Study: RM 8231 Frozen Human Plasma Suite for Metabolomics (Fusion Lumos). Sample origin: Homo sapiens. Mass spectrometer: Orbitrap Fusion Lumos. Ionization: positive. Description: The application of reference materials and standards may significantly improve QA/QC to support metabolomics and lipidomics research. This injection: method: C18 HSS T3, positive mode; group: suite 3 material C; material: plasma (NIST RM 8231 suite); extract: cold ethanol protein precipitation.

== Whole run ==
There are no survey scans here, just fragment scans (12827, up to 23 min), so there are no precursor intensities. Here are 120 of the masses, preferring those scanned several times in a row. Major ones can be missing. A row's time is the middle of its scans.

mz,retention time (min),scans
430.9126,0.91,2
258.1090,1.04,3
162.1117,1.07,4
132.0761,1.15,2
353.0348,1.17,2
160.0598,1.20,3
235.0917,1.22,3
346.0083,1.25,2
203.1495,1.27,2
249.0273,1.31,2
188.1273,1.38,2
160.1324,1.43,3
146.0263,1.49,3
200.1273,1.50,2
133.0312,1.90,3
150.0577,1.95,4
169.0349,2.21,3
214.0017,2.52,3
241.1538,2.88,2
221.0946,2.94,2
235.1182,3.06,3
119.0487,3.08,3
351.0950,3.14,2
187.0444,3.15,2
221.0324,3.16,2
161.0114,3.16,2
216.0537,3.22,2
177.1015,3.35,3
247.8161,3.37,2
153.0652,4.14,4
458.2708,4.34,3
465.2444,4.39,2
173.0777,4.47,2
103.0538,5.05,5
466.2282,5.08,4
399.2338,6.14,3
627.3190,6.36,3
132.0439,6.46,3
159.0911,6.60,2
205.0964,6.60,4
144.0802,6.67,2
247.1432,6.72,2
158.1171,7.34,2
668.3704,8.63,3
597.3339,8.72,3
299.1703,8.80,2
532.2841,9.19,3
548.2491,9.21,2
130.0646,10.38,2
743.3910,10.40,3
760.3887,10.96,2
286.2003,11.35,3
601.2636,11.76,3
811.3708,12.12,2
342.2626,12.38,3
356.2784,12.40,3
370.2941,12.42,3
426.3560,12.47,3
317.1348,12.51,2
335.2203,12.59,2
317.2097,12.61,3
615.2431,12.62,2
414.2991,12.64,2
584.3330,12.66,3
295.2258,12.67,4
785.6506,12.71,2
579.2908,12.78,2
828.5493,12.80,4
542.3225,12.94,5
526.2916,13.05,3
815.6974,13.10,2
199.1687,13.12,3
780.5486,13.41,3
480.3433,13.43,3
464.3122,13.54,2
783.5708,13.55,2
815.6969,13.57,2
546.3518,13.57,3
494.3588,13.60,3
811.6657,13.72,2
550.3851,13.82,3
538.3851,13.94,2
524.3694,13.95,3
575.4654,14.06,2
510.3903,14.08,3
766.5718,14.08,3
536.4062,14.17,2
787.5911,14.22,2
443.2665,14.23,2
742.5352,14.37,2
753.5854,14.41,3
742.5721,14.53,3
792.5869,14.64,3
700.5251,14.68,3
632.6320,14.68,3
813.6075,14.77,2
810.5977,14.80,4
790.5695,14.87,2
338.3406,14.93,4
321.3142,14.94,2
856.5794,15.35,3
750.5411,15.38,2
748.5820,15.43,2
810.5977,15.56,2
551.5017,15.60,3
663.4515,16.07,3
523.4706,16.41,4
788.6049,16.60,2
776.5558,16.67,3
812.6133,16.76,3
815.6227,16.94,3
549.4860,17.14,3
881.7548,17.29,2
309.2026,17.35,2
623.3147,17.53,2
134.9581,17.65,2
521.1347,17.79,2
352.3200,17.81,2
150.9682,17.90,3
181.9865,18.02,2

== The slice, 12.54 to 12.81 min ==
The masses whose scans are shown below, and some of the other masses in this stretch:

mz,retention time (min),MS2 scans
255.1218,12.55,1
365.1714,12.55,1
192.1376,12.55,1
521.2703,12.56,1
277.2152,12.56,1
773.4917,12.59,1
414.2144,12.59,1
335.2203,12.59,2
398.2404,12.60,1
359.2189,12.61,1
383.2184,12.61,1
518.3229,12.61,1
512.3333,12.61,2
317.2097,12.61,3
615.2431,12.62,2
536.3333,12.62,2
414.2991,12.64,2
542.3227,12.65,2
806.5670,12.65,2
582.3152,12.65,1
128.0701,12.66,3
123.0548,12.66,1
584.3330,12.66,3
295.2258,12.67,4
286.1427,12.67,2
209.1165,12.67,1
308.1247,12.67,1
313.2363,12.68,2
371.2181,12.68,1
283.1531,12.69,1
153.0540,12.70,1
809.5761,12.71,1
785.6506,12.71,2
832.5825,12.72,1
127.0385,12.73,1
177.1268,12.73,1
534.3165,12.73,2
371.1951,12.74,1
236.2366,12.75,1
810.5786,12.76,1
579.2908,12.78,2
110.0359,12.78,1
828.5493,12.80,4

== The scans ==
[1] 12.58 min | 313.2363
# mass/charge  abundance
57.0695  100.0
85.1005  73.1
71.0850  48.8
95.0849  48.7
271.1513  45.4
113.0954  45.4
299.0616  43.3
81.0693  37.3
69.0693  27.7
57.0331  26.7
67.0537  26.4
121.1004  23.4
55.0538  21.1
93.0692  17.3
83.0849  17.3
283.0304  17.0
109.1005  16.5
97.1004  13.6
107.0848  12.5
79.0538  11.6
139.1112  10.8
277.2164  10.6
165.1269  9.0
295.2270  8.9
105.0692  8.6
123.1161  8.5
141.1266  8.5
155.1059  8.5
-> Ion formula C18H33O4+; adduct and structure open. (p = 0.95).
Peaks: 55.0538: C4H7+; 57.0331: C3H5O+; 57.0695: C4H9+; 67.0537: C5H7+; 69.0693: C5H9+; 71.0850: C5H11+; 79.0538: C6H7+; 81.0693: C6H9+; 83.0849: C6H11+; 85.1005: C6H13+; 93.0692: C7H9+; 95.0849: C7H11+; 97.1004: C7H13+; 105.0692: C8H9+; 107.0848: C8H11+; 109.1005: C8H13+; 113.0954: C7H13O+; 121.1004: C9H13+; 123.1161: C9H15+; 139.1112: C9H15O+; 141.1266: C9H17O+; 155.1059: C9H15O2+; 165.1269: C11H17O+

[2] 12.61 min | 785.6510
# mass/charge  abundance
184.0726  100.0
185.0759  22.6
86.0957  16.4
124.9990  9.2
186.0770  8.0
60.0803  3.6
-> SM 40:2;O2, C45H89N2O6P, [M+H]+; sphingomyelin by its class-specific fragments.
Peaks: 86.0957: C5H12N+; 124.9990: C2H6O4P+; 184.0726: C5H15NO4P+

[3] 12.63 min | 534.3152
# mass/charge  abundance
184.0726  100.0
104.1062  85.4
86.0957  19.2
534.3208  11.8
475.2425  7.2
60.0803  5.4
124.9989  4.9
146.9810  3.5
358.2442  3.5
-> Probably PC 18:2, C26H48NO8P, as [M+H]+. (p = 0.88).
Peaks: 60.0803: C3H10N+; 86.0957: C5H12N+; 104.1062: C5H14NO+; 124.9989: C2H6O4P+; 184.0726: C5H15NO4P+; 475.2425: C23H40O8P+; 534.3208: C26H49NO8P+ precursor

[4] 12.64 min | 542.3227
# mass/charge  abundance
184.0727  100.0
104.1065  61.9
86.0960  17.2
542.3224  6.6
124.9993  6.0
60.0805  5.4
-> LPC 20:5, C28H48NO7P, [M+H]+; lysophosphatidylcholine by its class-specific fragments.
Peaks: 60.0805: C3H10N+; 86.0960: C5H12N+; 104.1065: C5H14NO+; 124.9993: C2H6O4P+; 184.0727: C5H15NO4P+; 542.3224: C28H49NO7P+ precursor

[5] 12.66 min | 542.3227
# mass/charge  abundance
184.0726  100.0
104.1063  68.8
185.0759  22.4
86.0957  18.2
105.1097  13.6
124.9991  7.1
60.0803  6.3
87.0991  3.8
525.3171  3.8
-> Level 3: LPC 20:5 | C28H48NO7P | [M+H]+.
Peaks: 60.0803: C3H10N+; 86.0957: C5H12N+; 104.1063: C5H14NO+; 124.9991: C2H6O4P+; 184.0726: C5H15NO4P+

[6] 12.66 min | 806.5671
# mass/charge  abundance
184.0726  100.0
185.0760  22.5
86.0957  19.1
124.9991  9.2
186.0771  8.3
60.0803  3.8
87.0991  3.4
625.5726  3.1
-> [M+H]+ of PC 38:6, C46H80NO8P. (p = 0.96).
Peaks: 86.0957: C5H12N+; 124.9991: C2H6O4P+; 184.0726: C5H15NO4P+

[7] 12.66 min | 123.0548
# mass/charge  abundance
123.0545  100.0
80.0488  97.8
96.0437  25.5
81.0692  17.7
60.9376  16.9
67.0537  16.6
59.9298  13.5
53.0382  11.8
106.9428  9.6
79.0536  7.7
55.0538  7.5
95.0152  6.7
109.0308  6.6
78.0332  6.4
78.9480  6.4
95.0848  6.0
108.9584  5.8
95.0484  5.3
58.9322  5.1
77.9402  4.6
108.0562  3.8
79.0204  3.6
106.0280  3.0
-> [M+H]+ of C6H6N2O: Nicotinamide, NC(=O)c1cccnc1. (p = 0.95).
Peaks: 53.0382: C4H5+; 55.0538: C4H7+; 67.0537: C5H7+; 78.0332: C5H4N+; 80.0488: C5H6N+; 96.0437: C5H6NO+; 123.0545: C6H7N2O+ precursor
Possible structures for C6H6N2O [M+H]+ (probability): Nicotinamide, NC(=O)c1cccnc1: 0.95; other: 0.05

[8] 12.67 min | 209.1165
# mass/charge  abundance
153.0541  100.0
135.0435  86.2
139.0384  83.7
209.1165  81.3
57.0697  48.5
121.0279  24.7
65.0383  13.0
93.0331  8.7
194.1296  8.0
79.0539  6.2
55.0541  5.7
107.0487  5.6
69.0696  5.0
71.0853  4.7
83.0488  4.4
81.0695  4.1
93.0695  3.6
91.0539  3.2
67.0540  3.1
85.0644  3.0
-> Ion formula C12H17O3+; adduct and structure open. (p = 0.99).
Peaks: 55.0541: C4H7+; 57.0697: C4H9+; 65.0383: C5H5+; 69.0696: C5H9+; 71.0853: C5H11+; 79.0539: C6H7+; 81.0695: C6H9+; 83.0488: C5H7O+; 93.0331: C6H5O+; 107.0487: C7H7O+; 121.0279: C7H5O2+; 135.0435: C8H7O2+; 139.0384: C7H7O3+; 153.0541: C8H9O3+; 209.1165: C12H17O3+ precursor

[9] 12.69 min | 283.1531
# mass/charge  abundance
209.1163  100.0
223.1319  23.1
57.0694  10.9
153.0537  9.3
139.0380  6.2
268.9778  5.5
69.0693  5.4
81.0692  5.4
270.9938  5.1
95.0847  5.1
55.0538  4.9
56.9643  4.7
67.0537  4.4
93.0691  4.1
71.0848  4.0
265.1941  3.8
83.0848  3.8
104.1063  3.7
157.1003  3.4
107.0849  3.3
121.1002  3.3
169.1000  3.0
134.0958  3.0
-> C15H23O5+; most likely C15H22O5 as [M+H]+. No structure assigned. (p = 0.95).
Peaks: 55.0538: C4H7+; 57.0694: C4H9+; 67.0537: C5H7+; 69.0693: C5H9+; 71.0848: C5H11+; 81.0692: C6H9+; 93.0691: C7H9+; 95.0847: C7H11+; 139.0380: C7H7O3+; 153.0537: C8H9O3+; 209.1163: C12H17O3+; 223.1319: C13H19O3+
Possible structures for C15H22O5 [M+H]+ (probability): CCCCCc1cc(C(=O)OC)c(CCC(=O)OC)o1: 0.17; other: 0.83

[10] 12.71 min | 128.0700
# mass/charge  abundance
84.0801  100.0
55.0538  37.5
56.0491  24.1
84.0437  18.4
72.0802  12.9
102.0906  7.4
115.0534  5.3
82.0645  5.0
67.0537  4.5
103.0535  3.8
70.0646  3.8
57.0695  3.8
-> Ion formula C6H10NO2+; adduct and structure open. (p = 0.99).
Peaks: 55.0538: C4H7+; 56.0491: C3H6N+; 67.0537: C5H7+; 72.0802: C4H10N+; 82.0645: C5H8N+; 84.0437: C4H6NO+; 84.0801: C5H10N+

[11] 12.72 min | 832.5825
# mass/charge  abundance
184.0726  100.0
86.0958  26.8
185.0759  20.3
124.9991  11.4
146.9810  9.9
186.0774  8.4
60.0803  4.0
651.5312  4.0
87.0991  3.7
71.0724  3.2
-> [M+H]+ of PC 40:7, C48H82NO8P. (p = 0.90).
Peaks: 60.0803: C3H10N+; 86.0958: C5H12N+; 124.9991: C2H6O4P+; 184.0726: C5H15NO4P+

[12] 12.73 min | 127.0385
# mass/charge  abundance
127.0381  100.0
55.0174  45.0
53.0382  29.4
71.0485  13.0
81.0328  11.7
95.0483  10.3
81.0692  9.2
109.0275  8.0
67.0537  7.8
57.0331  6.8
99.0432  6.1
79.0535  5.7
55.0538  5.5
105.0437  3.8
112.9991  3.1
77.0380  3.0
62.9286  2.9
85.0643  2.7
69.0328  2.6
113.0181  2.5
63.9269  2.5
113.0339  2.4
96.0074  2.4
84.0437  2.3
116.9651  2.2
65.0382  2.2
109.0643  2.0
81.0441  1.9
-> Ion formula C6H7O3+; adduct and structure open. (p = 0.99).
Peaks: 53.0382: C4H5+; 55.0174: C3H3O+; 55.0538: C4H7+; 57.0331: C3H5O+; 65.0382: C5H5+; 69.0328: C4H5O+; 71.0485: C4H7O+; 81.0328: C5H5O+; 99.0432: C5H7O2+; 109.0275: C6H5O2+; 127.0381: C6H7O3+ precursor

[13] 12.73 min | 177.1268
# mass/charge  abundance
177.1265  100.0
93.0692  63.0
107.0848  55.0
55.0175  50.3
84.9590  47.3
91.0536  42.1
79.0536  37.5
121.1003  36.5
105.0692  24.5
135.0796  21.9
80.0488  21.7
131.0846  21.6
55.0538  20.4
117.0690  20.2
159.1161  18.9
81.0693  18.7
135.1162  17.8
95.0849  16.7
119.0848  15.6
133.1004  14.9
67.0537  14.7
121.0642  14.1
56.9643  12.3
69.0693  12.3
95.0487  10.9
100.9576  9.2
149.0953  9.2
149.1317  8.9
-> Ion formula C12H17O+; adduct and structure open. (p = 1.00).
Peaks: 55.0175: C3H3O+; 55.0538: C4H7+; 67.0537: C5H7+; 69.0693: C5H9+; 79.0536: C6H7+; 81.0693: C6H9+; 91.0536: C7H7+; 93.0692: C7H9+; 95.0487: C6H7O+; 95.0849: C7H11+; 105.0692: C8H9+; 107.0848: C8H11+; 117.0690: C9H9+; 119.0848: C9H11+; 121.0642: C8H9O+; 121.1003: C9H13+; 131.0846: C10H11+; 133.1004: C10H13+; 135.0796: C9H11O+; 135.1162: C10H15+; 149.0953: C10H13O+; 149.1317: C11H17+; 159.1161: C12H15+; 177.1265: C12H17O+ precursor

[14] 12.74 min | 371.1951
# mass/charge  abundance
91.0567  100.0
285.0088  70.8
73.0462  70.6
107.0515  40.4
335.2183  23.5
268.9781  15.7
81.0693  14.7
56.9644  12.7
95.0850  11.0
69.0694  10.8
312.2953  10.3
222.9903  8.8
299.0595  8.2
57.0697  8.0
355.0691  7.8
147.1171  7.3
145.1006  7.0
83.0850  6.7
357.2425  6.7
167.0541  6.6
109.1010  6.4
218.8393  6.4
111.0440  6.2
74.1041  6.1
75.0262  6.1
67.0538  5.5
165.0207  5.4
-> Reads as metal adduct ion. (p = 0.94)

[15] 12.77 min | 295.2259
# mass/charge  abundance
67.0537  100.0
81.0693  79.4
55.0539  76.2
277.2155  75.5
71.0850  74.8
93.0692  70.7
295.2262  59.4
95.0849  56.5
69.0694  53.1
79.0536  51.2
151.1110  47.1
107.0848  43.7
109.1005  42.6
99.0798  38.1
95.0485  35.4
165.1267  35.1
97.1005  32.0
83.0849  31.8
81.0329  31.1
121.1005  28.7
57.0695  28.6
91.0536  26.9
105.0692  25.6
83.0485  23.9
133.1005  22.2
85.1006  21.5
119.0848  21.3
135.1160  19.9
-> Ion formula C18H31O3+; adduct and structure open. (p = 1.00).
Peaks: 55.0539: C4H7+; 57.0695: C4H9+; 67.0537: C5H7+; 69.0694: C5H9+; 71.0850: C5H11+; 79.0536: C6H7+; 81.0329: C5H5O+; 81.0693: C6H9+; 83.0485: C5H7O+; 83.0849: C6H11+; 85.1006: C6H13+; 91.0536: C7H7+; 93.0692: C7H9+; 95.0485: C6H7O+; 95.0849: C7H11+; 97.1005: C7H13+; 99.0798: C6H11O+; 105.0692: C8H9+; 107.0848: C8H11+; 109.1005: C8H13+; 119.0848: C9H11+; 121.1005: C9H13+; 133.1005: C10H13+; 135.1160: C10H15+; 151.1110: C10H15O+; 165.1267: C11H17O+; 295.2262: C18H31O3+ precursor

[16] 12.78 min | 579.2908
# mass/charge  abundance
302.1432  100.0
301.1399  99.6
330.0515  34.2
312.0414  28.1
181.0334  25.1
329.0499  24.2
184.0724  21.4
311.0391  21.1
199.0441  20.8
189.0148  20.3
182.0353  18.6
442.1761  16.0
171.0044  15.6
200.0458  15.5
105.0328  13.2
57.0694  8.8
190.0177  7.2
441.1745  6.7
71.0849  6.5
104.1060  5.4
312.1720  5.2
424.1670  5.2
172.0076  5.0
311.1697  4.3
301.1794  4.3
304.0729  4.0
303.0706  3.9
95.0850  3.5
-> Best ion formula, uncertain: C32H44NaO8+. A better scan would help confirm this. (p = 0.84).
Peaks: 57.0694: C4H9+; 71.0849: C5H11+; 105.0328: C7H5O+; 181.0334: C5H9O7+; 189.0148: C8H6NaO4+; 199.0441: C5H11O8+; 200.0458: C12H8O3+•; 301.1399: C16H22NaO4+

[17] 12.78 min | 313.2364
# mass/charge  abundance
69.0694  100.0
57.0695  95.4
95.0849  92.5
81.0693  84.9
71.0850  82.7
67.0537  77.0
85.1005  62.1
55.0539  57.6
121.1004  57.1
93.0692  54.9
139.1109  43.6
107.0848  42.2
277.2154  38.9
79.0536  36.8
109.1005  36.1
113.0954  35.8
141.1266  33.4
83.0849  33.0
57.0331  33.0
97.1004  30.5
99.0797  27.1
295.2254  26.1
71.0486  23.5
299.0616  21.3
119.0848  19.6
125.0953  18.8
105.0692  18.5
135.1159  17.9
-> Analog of FA 18:3;O; mass difference +18.0106, +H2O. Ion formula C18H33O4+. Probably water added: a hydrated form, or a less dehydrated ion of the same compound; the site is not known. The formula is firmer than the structure.
Peaks: 55.0539: C4H7+; 57.0331: C3H5O+; 57.0695: C4H9+; 67.0537: C5H7+; 69.0694: C5H9+; 71.0486: C4H7O+; 71.0850: C5H11+; 79.0536: C6H7+; 81.0693: C6H9+; 83.0849: C6H11+; 85.1005: C6H13+; 93.0692: C7H9+; 95.0849: C7H11+; 97.1004: C7H13+; 99.0797: C6H11O+; 105.0692: C8H9+; 107.0848: C8H11+; 109.1005: C8H13+; 113.0954: C7H13O+; 119.0848: C9H11+; 121.1004: C9H13+; 125.0953: C8H13O+; 135.1159: C10H15+; 139.1109: C9H15O+; 141.1266: C9H17O+; 295.2254: C18H31O3+

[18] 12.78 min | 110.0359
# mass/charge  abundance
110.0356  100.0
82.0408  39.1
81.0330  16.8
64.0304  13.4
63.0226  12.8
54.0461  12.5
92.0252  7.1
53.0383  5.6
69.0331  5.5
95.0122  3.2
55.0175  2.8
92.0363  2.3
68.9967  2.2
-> Precursor loses H2O to 92.0252, CO to 82.0408, CH2O2 to 64.0304. By mass alone: 95.0122 C5H3O2+, 81.0330 C5H5O+, 69.0331 C4H5O+, 63.0226 C5H3+, 55.0175 C3H3O+, 53.0383 C4H5+. No formula scored well. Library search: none.

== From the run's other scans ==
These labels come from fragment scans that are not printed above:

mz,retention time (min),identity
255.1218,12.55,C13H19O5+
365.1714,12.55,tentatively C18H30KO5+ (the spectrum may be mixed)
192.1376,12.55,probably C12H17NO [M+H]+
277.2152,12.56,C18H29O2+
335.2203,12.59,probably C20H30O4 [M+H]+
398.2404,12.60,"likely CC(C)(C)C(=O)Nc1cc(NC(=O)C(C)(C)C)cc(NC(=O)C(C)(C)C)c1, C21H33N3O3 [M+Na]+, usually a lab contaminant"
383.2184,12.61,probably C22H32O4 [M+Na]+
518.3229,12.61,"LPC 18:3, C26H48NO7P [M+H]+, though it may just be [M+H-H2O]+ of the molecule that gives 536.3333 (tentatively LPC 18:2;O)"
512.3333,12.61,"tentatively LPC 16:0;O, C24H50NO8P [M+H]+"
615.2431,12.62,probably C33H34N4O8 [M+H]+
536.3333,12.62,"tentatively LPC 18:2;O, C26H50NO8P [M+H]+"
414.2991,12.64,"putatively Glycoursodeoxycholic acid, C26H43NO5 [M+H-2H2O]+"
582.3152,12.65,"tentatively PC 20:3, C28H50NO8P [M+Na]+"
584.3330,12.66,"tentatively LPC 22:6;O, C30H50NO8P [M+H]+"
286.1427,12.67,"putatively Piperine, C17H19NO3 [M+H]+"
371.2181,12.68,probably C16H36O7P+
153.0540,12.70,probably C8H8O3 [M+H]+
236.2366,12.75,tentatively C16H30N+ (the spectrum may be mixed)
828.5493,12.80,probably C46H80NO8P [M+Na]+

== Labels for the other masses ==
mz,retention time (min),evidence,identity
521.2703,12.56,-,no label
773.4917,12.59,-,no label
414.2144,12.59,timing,"probably [M+K]+ of the molecule that gives 398.2404 (C21H33N3O3), usually a lab contaminant"
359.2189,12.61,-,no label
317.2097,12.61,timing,probably [M+H-H2O]+ of the molecule that gives 335.2203 (C20H30O4)
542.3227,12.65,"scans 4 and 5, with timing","LPC 20:5, C28H48NO7P [M+H]+, though it may just be [M+H-H2O]+ of the molecule that gives 582.3152 (tentatively PC 20:3)"
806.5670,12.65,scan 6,"PC 38:6, C46H80NO8P [M+H]+"
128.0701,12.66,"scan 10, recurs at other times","C6H10NO2+ (perhaps background, or a peak's tail)"
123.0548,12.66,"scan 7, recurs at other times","Nicotinamide, C6H6N2O [M+H]+ (perhaps background, or a peak's tail)"
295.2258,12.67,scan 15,C18H31O3+
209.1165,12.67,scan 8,C12H17O3+
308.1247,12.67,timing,probably [M+Na]+ of the molecule that gives 286.1427 (putatively Piperine)
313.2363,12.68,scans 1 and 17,C18H33O4+
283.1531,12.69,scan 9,probably C15H22O5 [M+H]+
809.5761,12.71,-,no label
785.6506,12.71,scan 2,"SM 40:2;O2, C45H89N2O6P [M+H]+"
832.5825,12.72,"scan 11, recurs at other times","PC 40:7, C48H82NO8P [M+H]+ (perhaps background, or a peak's tail)"
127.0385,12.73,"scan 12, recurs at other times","C6H7O3+ (perhaps background, or a peak's tail)"
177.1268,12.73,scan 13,C12H17O+
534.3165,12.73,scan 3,"likely PC 18:2, C26H48NO8P [M+H]+"
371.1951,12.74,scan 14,probably a metal adduct ion
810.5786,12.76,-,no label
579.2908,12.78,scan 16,tentatively C32H44NaO8+
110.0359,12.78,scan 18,no label

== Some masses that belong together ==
- At 12.59 min, 2 masses probably come from one molecule, C20H30O4: 335.2203 [M+H]+ and 317.2097 [M+H-H2O]+.
- At 12.60 min, 2 masses probably come from one molecule, likely CC(C)(C)C(=O)Nc1cc(NC(=O)C(C)(C)C)cc(NC(=O)C(C)(C)C)c1 (C21H33N3O3), usually a lab contaminant: 398.2404 [M+Na]+ and 414.2144 [M+K]+.
- At 12.67 min, 2 masses probably come from one molecule, putatively Piperine (C17H19NO3): 286.1427 [M+H]+ and 308.1247 [M+Na]+.